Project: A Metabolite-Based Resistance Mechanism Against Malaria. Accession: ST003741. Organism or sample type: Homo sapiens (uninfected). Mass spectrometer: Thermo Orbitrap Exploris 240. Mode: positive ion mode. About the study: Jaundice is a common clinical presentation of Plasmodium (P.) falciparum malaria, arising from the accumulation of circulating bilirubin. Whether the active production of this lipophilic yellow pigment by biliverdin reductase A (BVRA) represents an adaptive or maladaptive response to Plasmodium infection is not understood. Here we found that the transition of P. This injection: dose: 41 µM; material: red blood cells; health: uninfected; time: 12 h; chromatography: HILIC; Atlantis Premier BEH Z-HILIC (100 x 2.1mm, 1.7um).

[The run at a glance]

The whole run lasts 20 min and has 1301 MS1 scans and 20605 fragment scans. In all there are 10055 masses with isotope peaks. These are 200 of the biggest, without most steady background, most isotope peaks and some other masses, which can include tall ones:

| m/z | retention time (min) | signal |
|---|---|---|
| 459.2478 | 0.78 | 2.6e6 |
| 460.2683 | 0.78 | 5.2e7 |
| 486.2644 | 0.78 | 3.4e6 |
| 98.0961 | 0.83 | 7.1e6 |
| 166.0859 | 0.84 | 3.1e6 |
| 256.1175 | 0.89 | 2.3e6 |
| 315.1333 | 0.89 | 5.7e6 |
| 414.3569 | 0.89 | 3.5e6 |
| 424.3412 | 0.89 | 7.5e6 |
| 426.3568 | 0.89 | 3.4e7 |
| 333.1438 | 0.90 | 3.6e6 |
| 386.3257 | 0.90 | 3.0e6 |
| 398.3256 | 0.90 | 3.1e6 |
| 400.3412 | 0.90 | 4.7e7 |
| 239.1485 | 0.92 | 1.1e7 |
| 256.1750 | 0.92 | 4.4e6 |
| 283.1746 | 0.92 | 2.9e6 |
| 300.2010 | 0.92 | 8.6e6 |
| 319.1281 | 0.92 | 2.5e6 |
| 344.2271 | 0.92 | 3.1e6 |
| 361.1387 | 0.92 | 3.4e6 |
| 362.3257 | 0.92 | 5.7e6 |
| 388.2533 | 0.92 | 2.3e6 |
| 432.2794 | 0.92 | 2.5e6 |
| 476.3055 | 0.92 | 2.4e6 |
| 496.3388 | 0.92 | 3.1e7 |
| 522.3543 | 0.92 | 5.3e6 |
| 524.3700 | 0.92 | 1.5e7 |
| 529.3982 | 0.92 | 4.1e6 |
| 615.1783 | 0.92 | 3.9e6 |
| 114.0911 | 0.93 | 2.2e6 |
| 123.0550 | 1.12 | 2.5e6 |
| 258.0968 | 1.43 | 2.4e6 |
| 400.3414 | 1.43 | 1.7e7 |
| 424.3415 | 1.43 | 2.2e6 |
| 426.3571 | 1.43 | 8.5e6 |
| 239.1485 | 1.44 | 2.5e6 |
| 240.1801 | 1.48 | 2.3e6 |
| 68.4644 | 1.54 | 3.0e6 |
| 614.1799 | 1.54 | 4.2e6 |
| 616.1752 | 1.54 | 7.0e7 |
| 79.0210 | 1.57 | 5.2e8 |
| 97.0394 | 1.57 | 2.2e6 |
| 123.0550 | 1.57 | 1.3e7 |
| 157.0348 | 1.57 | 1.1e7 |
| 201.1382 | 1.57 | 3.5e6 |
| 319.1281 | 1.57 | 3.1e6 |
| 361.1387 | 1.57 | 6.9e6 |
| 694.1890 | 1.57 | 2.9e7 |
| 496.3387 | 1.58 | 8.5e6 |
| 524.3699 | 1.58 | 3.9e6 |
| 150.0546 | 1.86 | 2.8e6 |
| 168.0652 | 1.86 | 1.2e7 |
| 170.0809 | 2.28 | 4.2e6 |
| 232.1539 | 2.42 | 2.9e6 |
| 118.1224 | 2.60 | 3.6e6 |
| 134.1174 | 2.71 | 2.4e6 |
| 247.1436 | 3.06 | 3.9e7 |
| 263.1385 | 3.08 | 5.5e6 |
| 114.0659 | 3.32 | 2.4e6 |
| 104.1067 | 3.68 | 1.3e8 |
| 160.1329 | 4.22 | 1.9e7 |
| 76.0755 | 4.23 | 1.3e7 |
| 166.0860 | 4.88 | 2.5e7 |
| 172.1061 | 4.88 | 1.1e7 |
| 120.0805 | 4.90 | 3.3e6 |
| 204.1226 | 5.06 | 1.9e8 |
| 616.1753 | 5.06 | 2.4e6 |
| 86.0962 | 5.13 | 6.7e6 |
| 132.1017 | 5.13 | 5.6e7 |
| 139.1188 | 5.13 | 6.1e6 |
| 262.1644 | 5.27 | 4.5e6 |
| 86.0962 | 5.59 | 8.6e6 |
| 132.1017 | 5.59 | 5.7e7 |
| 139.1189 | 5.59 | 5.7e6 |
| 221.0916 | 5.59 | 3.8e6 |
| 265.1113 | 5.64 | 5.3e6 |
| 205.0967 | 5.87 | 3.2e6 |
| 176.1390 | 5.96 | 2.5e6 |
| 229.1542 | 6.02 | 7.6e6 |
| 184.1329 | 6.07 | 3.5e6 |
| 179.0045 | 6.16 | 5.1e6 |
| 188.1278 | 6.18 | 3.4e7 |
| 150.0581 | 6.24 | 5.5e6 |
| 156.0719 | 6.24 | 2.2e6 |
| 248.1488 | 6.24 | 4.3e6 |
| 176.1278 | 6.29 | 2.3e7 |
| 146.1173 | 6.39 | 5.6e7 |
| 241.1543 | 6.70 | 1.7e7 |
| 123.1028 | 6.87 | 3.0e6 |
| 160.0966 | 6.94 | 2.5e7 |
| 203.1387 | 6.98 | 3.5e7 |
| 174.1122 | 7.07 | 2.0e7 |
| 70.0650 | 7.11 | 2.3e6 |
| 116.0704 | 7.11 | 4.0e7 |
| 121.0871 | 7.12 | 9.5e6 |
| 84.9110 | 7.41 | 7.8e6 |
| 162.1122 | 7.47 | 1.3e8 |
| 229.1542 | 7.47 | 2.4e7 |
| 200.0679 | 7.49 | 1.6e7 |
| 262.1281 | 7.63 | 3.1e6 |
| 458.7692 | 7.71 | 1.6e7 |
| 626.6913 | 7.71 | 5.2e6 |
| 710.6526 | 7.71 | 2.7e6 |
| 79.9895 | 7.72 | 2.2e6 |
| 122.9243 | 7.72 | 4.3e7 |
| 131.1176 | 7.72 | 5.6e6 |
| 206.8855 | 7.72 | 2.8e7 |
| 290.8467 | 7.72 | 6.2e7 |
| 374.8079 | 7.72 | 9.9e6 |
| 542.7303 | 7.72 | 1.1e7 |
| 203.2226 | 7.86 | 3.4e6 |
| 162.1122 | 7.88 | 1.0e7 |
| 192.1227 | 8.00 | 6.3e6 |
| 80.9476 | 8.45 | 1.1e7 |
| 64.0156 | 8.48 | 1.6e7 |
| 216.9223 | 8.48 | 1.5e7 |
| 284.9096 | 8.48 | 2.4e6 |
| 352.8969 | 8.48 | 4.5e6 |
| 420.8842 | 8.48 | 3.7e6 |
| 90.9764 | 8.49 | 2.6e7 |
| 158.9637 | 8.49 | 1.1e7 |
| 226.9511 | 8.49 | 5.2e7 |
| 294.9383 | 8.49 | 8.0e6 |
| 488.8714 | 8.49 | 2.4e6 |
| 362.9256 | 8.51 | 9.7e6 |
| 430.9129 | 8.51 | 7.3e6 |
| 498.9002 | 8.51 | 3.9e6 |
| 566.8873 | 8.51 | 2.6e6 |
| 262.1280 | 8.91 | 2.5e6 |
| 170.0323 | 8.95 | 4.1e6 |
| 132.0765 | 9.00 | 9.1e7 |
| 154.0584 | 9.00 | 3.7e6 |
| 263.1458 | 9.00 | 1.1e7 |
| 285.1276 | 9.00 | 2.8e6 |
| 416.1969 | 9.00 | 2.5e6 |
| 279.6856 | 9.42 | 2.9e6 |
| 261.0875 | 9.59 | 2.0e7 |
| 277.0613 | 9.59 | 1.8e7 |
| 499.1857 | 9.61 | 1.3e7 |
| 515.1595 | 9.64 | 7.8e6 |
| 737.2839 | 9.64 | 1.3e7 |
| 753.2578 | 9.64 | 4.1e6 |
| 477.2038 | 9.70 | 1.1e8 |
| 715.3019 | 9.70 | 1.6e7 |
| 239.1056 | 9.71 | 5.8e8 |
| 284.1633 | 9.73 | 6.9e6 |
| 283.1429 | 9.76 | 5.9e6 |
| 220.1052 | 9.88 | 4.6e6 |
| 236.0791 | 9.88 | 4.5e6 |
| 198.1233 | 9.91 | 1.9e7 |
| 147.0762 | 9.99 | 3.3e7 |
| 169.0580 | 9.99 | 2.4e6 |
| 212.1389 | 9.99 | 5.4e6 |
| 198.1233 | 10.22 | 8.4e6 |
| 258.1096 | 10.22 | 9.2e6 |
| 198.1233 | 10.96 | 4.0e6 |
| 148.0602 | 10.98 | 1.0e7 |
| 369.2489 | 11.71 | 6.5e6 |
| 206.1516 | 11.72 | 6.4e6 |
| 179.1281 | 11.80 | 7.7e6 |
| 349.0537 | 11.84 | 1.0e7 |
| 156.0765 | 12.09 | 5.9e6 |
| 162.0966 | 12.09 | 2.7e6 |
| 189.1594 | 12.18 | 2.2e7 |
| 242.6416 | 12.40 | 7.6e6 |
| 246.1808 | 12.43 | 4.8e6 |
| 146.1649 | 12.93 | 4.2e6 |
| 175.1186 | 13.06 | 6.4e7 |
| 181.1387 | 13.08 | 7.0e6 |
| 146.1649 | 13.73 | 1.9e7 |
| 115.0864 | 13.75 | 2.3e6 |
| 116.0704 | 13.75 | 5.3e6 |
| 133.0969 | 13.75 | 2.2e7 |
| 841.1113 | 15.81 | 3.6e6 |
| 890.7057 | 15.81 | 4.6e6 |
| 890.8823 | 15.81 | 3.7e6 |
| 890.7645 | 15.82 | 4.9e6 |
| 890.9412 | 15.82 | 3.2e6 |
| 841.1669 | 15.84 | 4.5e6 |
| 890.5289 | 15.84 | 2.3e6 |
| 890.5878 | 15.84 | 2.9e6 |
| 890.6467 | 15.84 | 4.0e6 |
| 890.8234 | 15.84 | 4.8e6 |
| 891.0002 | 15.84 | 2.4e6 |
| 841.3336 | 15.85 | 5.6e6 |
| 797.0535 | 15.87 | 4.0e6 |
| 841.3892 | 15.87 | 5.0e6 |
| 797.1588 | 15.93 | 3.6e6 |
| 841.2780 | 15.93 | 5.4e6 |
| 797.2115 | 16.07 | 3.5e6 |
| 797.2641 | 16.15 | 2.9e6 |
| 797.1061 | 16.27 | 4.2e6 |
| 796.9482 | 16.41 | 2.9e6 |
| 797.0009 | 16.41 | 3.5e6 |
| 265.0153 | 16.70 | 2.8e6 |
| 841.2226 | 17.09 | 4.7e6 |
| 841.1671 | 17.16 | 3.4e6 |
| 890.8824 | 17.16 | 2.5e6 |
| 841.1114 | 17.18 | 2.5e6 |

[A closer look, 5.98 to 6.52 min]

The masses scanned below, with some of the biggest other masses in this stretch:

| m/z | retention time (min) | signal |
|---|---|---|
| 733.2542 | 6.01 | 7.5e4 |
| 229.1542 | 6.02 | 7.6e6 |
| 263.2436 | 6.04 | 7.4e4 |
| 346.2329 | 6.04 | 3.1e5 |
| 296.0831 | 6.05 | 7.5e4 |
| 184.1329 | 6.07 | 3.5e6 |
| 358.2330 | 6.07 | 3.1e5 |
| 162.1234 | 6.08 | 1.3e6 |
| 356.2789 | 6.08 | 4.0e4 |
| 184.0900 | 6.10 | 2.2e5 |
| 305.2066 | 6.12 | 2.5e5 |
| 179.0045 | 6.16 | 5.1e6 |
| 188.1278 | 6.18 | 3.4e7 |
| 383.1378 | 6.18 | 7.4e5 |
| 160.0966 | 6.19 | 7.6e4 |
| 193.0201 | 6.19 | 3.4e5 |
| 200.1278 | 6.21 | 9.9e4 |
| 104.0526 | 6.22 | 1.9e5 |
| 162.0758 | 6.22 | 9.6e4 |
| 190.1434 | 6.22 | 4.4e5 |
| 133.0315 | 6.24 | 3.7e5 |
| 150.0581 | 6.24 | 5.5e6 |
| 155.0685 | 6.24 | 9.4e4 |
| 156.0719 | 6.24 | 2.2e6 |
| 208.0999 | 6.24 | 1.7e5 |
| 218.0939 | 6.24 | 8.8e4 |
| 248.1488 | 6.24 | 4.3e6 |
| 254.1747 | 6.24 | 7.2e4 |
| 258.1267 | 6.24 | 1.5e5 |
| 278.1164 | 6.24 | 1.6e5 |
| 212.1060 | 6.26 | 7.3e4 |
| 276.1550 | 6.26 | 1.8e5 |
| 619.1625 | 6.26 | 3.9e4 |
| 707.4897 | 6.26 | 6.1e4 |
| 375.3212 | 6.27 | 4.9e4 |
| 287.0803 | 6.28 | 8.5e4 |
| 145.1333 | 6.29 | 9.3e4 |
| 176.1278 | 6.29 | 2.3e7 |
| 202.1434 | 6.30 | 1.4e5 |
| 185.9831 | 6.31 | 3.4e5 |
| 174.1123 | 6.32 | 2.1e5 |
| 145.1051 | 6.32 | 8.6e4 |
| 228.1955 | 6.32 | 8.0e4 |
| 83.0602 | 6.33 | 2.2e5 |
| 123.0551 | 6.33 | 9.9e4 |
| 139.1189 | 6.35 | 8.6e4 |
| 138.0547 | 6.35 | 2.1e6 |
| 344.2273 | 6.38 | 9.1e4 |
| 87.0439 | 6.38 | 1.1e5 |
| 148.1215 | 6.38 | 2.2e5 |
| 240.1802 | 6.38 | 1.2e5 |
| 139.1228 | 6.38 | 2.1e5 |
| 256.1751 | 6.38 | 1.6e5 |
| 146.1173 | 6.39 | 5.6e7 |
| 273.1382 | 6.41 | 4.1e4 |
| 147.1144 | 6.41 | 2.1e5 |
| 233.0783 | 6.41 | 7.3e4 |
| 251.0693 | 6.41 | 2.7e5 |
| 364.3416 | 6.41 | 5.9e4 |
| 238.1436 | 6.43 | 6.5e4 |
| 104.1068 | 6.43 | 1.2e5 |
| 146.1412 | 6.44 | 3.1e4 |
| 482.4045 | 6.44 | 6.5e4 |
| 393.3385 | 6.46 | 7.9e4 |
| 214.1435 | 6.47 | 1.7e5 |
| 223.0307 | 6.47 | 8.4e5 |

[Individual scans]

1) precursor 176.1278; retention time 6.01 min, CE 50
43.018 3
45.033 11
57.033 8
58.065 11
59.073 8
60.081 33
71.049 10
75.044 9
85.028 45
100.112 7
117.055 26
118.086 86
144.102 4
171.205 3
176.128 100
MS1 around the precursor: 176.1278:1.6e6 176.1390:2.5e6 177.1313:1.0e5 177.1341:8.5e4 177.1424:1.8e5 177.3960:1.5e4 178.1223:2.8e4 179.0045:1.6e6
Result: The ion is C8H18NO3+. Confidence 1.00.
Peaks: 45.033: C2H5O+ | 57.033: C3H5O+ | 58.065: C3H8N+ | 60.081: C3H10N+ | 71.049: C4H7O+ | 75.044: C3H7O2+ | 85.028: C4H5O2+ | 100.112: C6H14N+ (C2H4O3 lost) | 117.055: C5H9O3+ (C3H9N lost) | 118.086: C5H12NO2+ (C3H6O lost) | 144.102: C7H14NO2+ (CH4O lost) | 176.128: C8H18NO3+ precursor

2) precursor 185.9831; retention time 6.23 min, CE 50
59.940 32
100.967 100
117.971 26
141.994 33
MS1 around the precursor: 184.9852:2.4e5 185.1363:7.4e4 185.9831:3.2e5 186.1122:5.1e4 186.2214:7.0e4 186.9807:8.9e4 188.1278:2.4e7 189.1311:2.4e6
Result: Reads as inorganic or metal-containing ion. Confidence 0.80.

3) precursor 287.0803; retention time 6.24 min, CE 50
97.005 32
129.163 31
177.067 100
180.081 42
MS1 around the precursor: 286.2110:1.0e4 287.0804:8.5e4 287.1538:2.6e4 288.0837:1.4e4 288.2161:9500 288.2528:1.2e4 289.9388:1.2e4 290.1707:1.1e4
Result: Tentatively CCC1(COP(C)(=O)OC)COP(C)(=O)OC1 (C9H20O6P2, [M+H]+). Confidence 0.53.
Peaks: 97.005: CH6O3P+ | 129.163: C9H21+ | 177.067: C7H14O3P+
Chance of each structure for C9H20O6P2 [M+H]+: CCC1(COP(C)(=O)OC)COP(C)(=O)OC1: 0.53 | none of these: 0.47

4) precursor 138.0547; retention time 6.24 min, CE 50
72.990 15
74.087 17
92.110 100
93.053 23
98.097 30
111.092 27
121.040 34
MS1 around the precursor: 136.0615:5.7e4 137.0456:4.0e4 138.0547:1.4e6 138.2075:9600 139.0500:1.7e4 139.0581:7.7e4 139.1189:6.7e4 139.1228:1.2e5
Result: The ion is C7H8NO2+. This scan alone may not settle the call. Some main peaks are unassigned, so the spectrum may be mixed.

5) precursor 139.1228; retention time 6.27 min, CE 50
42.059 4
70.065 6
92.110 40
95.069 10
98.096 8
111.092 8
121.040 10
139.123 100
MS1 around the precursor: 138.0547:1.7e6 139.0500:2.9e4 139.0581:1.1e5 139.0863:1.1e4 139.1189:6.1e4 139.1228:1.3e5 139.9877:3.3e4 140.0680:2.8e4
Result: The ion is C8H15N2+. The spectrum may be mixed.

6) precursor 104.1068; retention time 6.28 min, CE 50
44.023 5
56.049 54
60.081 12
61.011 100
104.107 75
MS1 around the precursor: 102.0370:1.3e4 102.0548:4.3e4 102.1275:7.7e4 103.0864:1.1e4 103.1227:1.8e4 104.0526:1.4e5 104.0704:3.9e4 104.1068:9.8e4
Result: The ion is C5H14NO+. The spectrum may be mixed.

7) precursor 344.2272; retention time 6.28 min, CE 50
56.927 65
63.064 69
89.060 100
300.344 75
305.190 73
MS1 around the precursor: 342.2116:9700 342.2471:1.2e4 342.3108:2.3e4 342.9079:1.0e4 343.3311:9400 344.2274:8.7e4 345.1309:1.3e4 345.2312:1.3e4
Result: Tentatively heptaethylene glycol, OCCOCCOCCOCCOCCOCCOCCO (C14H30O8, [M+NH4]+). Some main peaks are unassigned, so the spectrum may be mixed.

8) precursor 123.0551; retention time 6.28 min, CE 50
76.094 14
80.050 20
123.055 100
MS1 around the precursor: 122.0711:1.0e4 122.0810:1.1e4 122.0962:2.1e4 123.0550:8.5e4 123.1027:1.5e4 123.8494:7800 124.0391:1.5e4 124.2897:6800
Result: C6H7N2O+; most likely C6H6N2O as [M+H]+. No structure assigned. This scan alone may not settle the call. Confidence 0.82.
Peaks: 80.050: C5H6N+ (HNCO lost) | 123.055: C6H7N2O+ precursor
Chance of each structure for C6H6N2O [M+H]+: Nicotinamide, NC(=O)c1cccnc1: 0.39 | Isonicotinamide, NC(=O)c1ccncc1: 0.09 | 4H-pyrrolo[1,2-e][1,2,5]oxadiazine, C1=NOc2cccn2C1: 0.07 | none of these: 0.45

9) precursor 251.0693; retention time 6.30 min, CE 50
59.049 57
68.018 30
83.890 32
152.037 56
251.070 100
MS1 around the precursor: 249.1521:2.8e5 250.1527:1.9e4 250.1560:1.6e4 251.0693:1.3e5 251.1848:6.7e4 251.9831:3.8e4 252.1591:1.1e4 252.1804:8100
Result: Best ion formula, uncertain: C8H15N2O5S+. Confidence 0.60.
Peaks: 59.049: C3H7O+ | 152.037: C4H10NO3S+ (C4H5NO2 lost) | 251.070: C8H15N2O5S+ precursor

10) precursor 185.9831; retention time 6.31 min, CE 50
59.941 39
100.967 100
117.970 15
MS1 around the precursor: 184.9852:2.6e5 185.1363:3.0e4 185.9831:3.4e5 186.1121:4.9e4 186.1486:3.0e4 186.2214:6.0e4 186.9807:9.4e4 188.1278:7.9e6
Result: Reads as inorganic or metal-containing ion. Confidence 0.80.

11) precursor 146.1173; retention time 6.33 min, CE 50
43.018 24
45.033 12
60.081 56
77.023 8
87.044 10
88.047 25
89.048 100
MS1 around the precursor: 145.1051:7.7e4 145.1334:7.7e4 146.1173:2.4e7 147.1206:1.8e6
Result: C7H16NO2+; most likely C7H16NO2 as [M]+. No structure assigned. Confidence 0.77.
Peaks: 43.018: C2H3O+ | 45.033: C2H5O+ | 60.081: C3H10N+ (C4H6O2 lost) | 87.044: C4H7O2+ (C3H9N lost)
Chance of each structure for C7H16NO2 [M]+: 1-acetyloxyethyl(trimethyl)azanium, CC(=O)OC(C)[N+](C)(C)C: 0.13 | Acetylcholine, CC(=O)OCC[N+](C)(C)C: 0.09 | 1-carboxypropan-2-yl(trimethyl)azanium, CC(CC(=O)O)[N+](C)(C)C: 0.07 | Deoxycarnitine, C[N+](C)(C)CCCC(=O)O: 0.06 | (2-hydroxy-3-oxobutyl)-trimethylazanium, CC(=O)C(O)C[N+](C)(C)C: 0.04 | none of these: 0.61

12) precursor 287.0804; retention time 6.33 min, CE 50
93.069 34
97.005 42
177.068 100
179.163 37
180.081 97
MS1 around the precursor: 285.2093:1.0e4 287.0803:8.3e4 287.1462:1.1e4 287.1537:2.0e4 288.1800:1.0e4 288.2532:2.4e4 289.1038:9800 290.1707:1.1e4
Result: Tentatively CCC1(COP(C)(=O)OC)COP(C)(=O)OC1 (C9H20O6P2, [M+H]+). This scan alone may not settle the call. Confidence 0.51.
Peaks: 93.069: C7H9+ | 97.005: CH6O3P+ | 177.068: C7H14O3P+
Chance of each structure for C9H20O6P2 [M+H]+: CCC1(COP(C)(=O)OC)COP(C)(=O)OC1: 0.51 | none of these: 0.49

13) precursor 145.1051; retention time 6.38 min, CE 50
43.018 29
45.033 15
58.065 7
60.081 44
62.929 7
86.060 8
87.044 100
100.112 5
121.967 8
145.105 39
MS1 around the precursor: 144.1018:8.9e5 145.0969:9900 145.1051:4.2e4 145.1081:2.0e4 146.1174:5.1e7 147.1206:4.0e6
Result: Best ion formula, uncertain: C7H14NO2+. The selected precursor is its M+1 isotope peak. Confidence 0.78. The spectrum may be mixed.

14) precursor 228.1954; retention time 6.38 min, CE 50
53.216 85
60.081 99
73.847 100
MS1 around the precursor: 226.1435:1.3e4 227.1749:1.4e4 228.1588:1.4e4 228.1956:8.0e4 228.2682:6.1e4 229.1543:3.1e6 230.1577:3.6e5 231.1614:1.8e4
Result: The ion is C13H26NO2+. This scan alone may not settle the call.

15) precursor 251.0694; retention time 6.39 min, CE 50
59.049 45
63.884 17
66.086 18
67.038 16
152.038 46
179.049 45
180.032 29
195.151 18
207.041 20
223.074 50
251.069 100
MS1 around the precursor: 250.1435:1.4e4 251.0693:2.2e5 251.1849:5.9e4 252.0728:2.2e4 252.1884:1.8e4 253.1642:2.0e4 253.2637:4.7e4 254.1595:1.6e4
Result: Best ion formula, uncertain: C8H15N2O5S+. This scan alone may not settle the call. Confidence 0.77.
Peaks: 59.049: C3H7O+ | 152.038: C4H10NO3S+ (C4H5NO2 lost) | 180.032: C5H10NO4S+ (C3H5NO lost) | 223.074: C7H15N2O4S+ (CO lost) | 251.069: C8H15N2O5S+ precursor

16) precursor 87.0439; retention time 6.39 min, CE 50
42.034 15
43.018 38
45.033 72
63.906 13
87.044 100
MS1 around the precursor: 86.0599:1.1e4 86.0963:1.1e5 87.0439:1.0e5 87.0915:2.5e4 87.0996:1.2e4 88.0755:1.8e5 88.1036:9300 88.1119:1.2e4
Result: The ion is C4H7O2+. Confidence 0.98.
Peaks: 43.018: C2H3O+ (C2H4O lost) | 45.033: C2H5O+ (C2H2O lost) | 87.044: C4H7O2+ precursor
Chance of each structure for C4H8O3 [M+H-H2O]+: 3-hydroxybutyric acid, CC(O)CC(=O)O: 0.22 | none of these: 0.78

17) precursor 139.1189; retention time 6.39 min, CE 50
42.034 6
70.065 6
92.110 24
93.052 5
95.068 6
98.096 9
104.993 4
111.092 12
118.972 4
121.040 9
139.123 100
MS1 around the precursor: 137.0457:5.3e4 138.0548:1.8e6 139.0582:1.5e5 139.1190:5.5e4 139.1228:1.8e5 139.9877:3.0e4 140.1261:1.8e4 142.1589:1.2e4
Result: Unknown. The spectrum may be mixed.

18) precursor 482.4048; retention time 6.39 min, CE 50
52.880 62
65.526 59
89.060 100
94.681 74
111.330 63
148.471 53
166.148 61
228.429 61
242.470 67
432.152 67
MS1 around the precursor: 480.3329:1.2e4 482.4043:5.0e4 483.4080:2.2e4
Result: Best ion formula, uncertain: C25H56NO7+. This scan alone may not settle the call. Some main peaks are unassigned, so the spectrum may be mixed.

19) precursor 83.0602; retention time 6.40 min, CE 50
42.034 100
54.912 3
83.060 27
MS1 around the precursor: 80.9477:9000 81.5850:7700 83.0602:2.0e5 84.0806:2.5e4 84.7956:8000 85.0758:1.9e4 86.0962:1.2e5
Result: The ion is C4H7N2+. This scan alone may not settle the call. Confidence 0.97.
Peaks: 42.034: C2H4N+ (C2H3N lost) | 83.060: C4H7N2+ precursor

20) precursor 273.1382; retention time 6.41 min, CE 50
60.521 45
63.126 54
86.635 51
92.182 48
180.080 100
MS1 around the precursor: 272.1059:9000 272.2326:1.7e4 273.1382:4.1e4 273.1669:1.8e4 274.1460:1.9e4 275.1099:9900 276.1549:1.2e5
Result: Best ion formula, uncertain: C19H17N2+. This scan alone may not settle the call. Some main peaks are unassigned, so the spectrum may be mixed.

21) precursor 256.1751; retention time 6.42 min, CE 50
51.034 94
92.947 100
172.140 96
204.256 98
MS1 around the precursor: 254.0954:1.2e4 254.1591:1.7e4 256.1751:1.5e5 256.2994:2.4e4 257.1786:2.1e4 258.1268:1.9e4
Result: The ion is C10H26NO6+. This ion alone may not settle the call. Some main peaks are unassigned, so the spectrum may be mixed.

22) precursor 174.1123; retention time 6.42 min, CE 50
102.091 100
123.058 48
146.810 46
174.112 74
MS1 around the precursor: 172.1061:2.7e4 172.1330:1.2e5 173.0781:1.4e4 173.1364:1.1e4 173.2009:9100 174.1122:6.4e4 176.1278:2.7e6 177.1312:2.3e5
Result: C8H16NO3+; most likely C8H15NO3 as [M+H]+. No structure assigned. Confidence 0.72.
Peaks: 102.091: C5H12NO+ (C3H4O2 lost) | 174.112: C8H16NO3+ precursor

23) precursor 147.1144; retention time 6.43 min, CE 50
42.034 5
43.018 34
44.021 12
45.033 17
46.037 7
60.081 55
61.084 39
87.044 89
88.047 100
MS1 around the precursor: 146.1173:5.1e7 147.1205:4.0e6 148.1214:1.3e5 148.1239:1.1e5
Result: Low-mass fragments fit 87.044 C4H7O2+, 60.081 C3H10N+, 45.033 C2H5O+, 43.018 C2H3O+. The spectrum may be mixed.

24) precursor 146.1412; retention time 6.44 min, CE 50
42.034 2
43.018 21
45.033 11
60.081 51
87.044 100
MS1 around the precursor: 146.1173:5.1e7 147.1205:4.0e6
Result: Unassigned. The spectrum may be mixed.

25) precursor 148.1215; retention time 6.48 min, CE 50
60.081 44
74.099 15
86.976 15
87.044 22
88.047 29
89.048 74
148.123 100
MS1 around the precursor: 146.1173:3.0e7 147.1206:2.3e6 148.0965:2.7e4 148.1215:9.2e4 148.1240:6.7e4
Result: Losses from the precursor: C3H9N to 89.048. The spectrum may be mixed.

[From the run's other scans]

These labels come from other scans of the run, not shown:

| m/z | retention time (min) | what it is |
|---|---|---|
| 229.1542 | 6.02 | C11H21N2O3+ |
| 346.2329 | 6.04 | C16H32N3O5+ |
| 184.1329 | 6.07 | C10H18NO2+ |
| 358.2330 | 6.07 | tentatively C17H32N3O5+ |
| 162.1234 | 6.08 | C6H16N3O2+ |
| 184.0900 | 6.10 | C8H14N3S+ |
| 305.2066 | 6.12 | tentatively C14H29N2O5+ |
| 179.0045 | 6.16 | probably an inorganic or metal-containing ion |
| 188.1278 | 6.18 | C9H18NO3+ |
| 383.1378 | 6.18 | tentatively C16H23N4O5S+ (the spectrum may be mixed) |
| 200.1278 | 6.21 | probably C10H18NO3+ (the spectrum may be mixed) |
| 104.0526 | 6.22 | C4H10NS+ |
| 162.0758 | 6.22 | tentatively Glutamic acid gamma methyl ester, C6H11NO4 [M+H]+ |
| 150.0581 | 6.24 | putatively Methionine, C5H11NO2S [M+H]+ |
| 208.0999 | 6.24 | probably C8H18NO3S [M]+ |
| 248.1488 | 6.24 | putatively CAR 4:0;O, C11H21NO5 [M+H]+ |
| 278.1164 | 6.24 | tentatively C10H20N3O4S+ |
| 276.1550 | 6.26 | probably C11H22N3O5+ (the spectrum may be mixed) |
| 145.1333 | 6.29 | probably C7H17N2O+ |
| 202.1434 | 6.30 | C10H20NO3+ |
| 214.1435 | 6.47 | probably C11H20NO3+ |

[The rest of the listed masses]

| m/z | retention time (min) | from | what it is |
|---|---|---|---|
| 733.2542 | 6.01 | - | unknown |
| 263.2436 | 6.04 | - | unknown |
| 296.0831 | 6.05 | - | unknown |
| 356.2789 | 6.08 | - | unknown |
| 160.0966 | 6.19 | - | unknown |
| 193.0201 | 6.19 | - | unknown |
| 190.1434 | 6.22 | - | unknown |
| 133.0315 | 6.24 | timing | probably [M+H-NH3]+ of the molecule that gives 150.0581 (putatively Methionine) |
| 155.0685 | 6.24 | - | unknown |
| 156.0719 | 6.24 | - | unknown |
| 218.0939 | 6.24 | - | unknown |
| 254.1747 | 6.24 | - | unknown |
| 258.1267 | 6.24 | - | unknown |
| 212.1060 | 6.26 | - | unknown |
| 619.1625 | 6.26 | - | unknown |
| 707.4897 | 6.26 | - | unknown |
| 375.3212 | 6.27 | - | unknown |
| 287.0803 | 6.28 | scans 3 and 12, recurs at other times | tentatively CCC1(COP(C)(=O)OC)COP(C)(=O)OC1, C9H20O6P2 [M+H]+, usually a lab contaminant (perhaps background, or a peak's tail) |
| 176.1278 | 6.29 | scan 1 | C8H18NO3+ |
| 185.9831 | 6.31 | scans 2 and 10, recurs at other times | probably an inorganic or metal-containing ion (perhaps background, or a peak's tail) |
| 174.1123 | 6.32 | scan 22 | probably C8H15NO3 [M+H]+ |
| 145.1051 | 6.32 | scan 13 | perhaps an isotope peak of C7H14NO2+ |
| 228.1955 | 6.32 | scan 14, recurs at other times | probably C13H26NO2+ (perhaps background, or a peak's tail) |
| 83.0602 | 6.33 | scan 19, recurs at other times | probably C4H7N2+ (perhaps background, or a peak's tail) |
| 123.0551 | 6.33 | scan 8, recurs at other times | probably C6H6N2O [M+H]+ (perhaps background, or a peak's tail) |
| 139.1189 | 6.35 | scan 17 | unknown |
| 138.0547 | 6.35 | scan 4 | probably C7H8NO2+ (the spectrum may be mixed) |
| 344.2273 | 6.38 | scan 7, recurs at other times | tentatively heptaethylene glycol, C14H30O8 [M+NH4]+ (the spectrum may be mixed), usually a lab contaminant (perhaps background, or a peak's tail) |
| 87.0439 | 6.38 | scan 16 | C4H7O2+ |
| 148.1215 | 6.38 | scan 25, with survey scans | probably an isotope peak of 146.1173 |
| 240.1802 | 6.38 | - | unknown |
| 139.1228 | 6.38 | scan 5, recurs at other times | probably C8H15N2+ (the spectrum may be mixed) (perhaps background, or a peak's tail) |
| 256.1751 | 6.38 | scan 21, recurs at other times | probably C10H26NO6+ (the spectrum may be mixed) (perhaps background, or a peak's tail) |
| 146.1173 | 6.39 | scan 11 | probably C7H16NO2 [M]+ |
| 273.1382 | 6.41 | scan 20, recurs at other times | tentatively C19H17N2+ (the spectrum may be mixed) (perhaps background, or a peak's tail) |
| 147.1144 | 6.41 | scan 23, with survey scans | probably an isotope peak of 146.1173 |
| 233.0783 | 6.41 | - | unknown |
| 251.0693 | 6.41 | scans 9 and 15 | tentatively C8H15N2O5S+ |
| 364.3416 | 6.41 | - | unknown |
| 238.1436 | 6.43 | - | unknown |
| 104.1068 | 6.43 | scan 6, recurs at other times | probably C5H14NO+ (the spectrum may be mixed) (perhaps background, or a peak's tail) |
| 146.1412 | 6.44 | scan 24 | unknown |
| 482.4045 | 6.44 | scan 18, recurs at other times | tentatively C25H56NO7+ (the spectrum may be mixed) (perhaps background, or a peak's tail) |
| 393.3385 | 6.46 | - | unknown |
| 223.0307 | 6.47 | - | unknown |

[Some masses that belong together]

- At 6.24 min, 2 masses probably come from one molecule, putatively Methionine (C5H11NO2S): 150.0581 [M+H]+ and 133.0315 [M+H-NH3]+.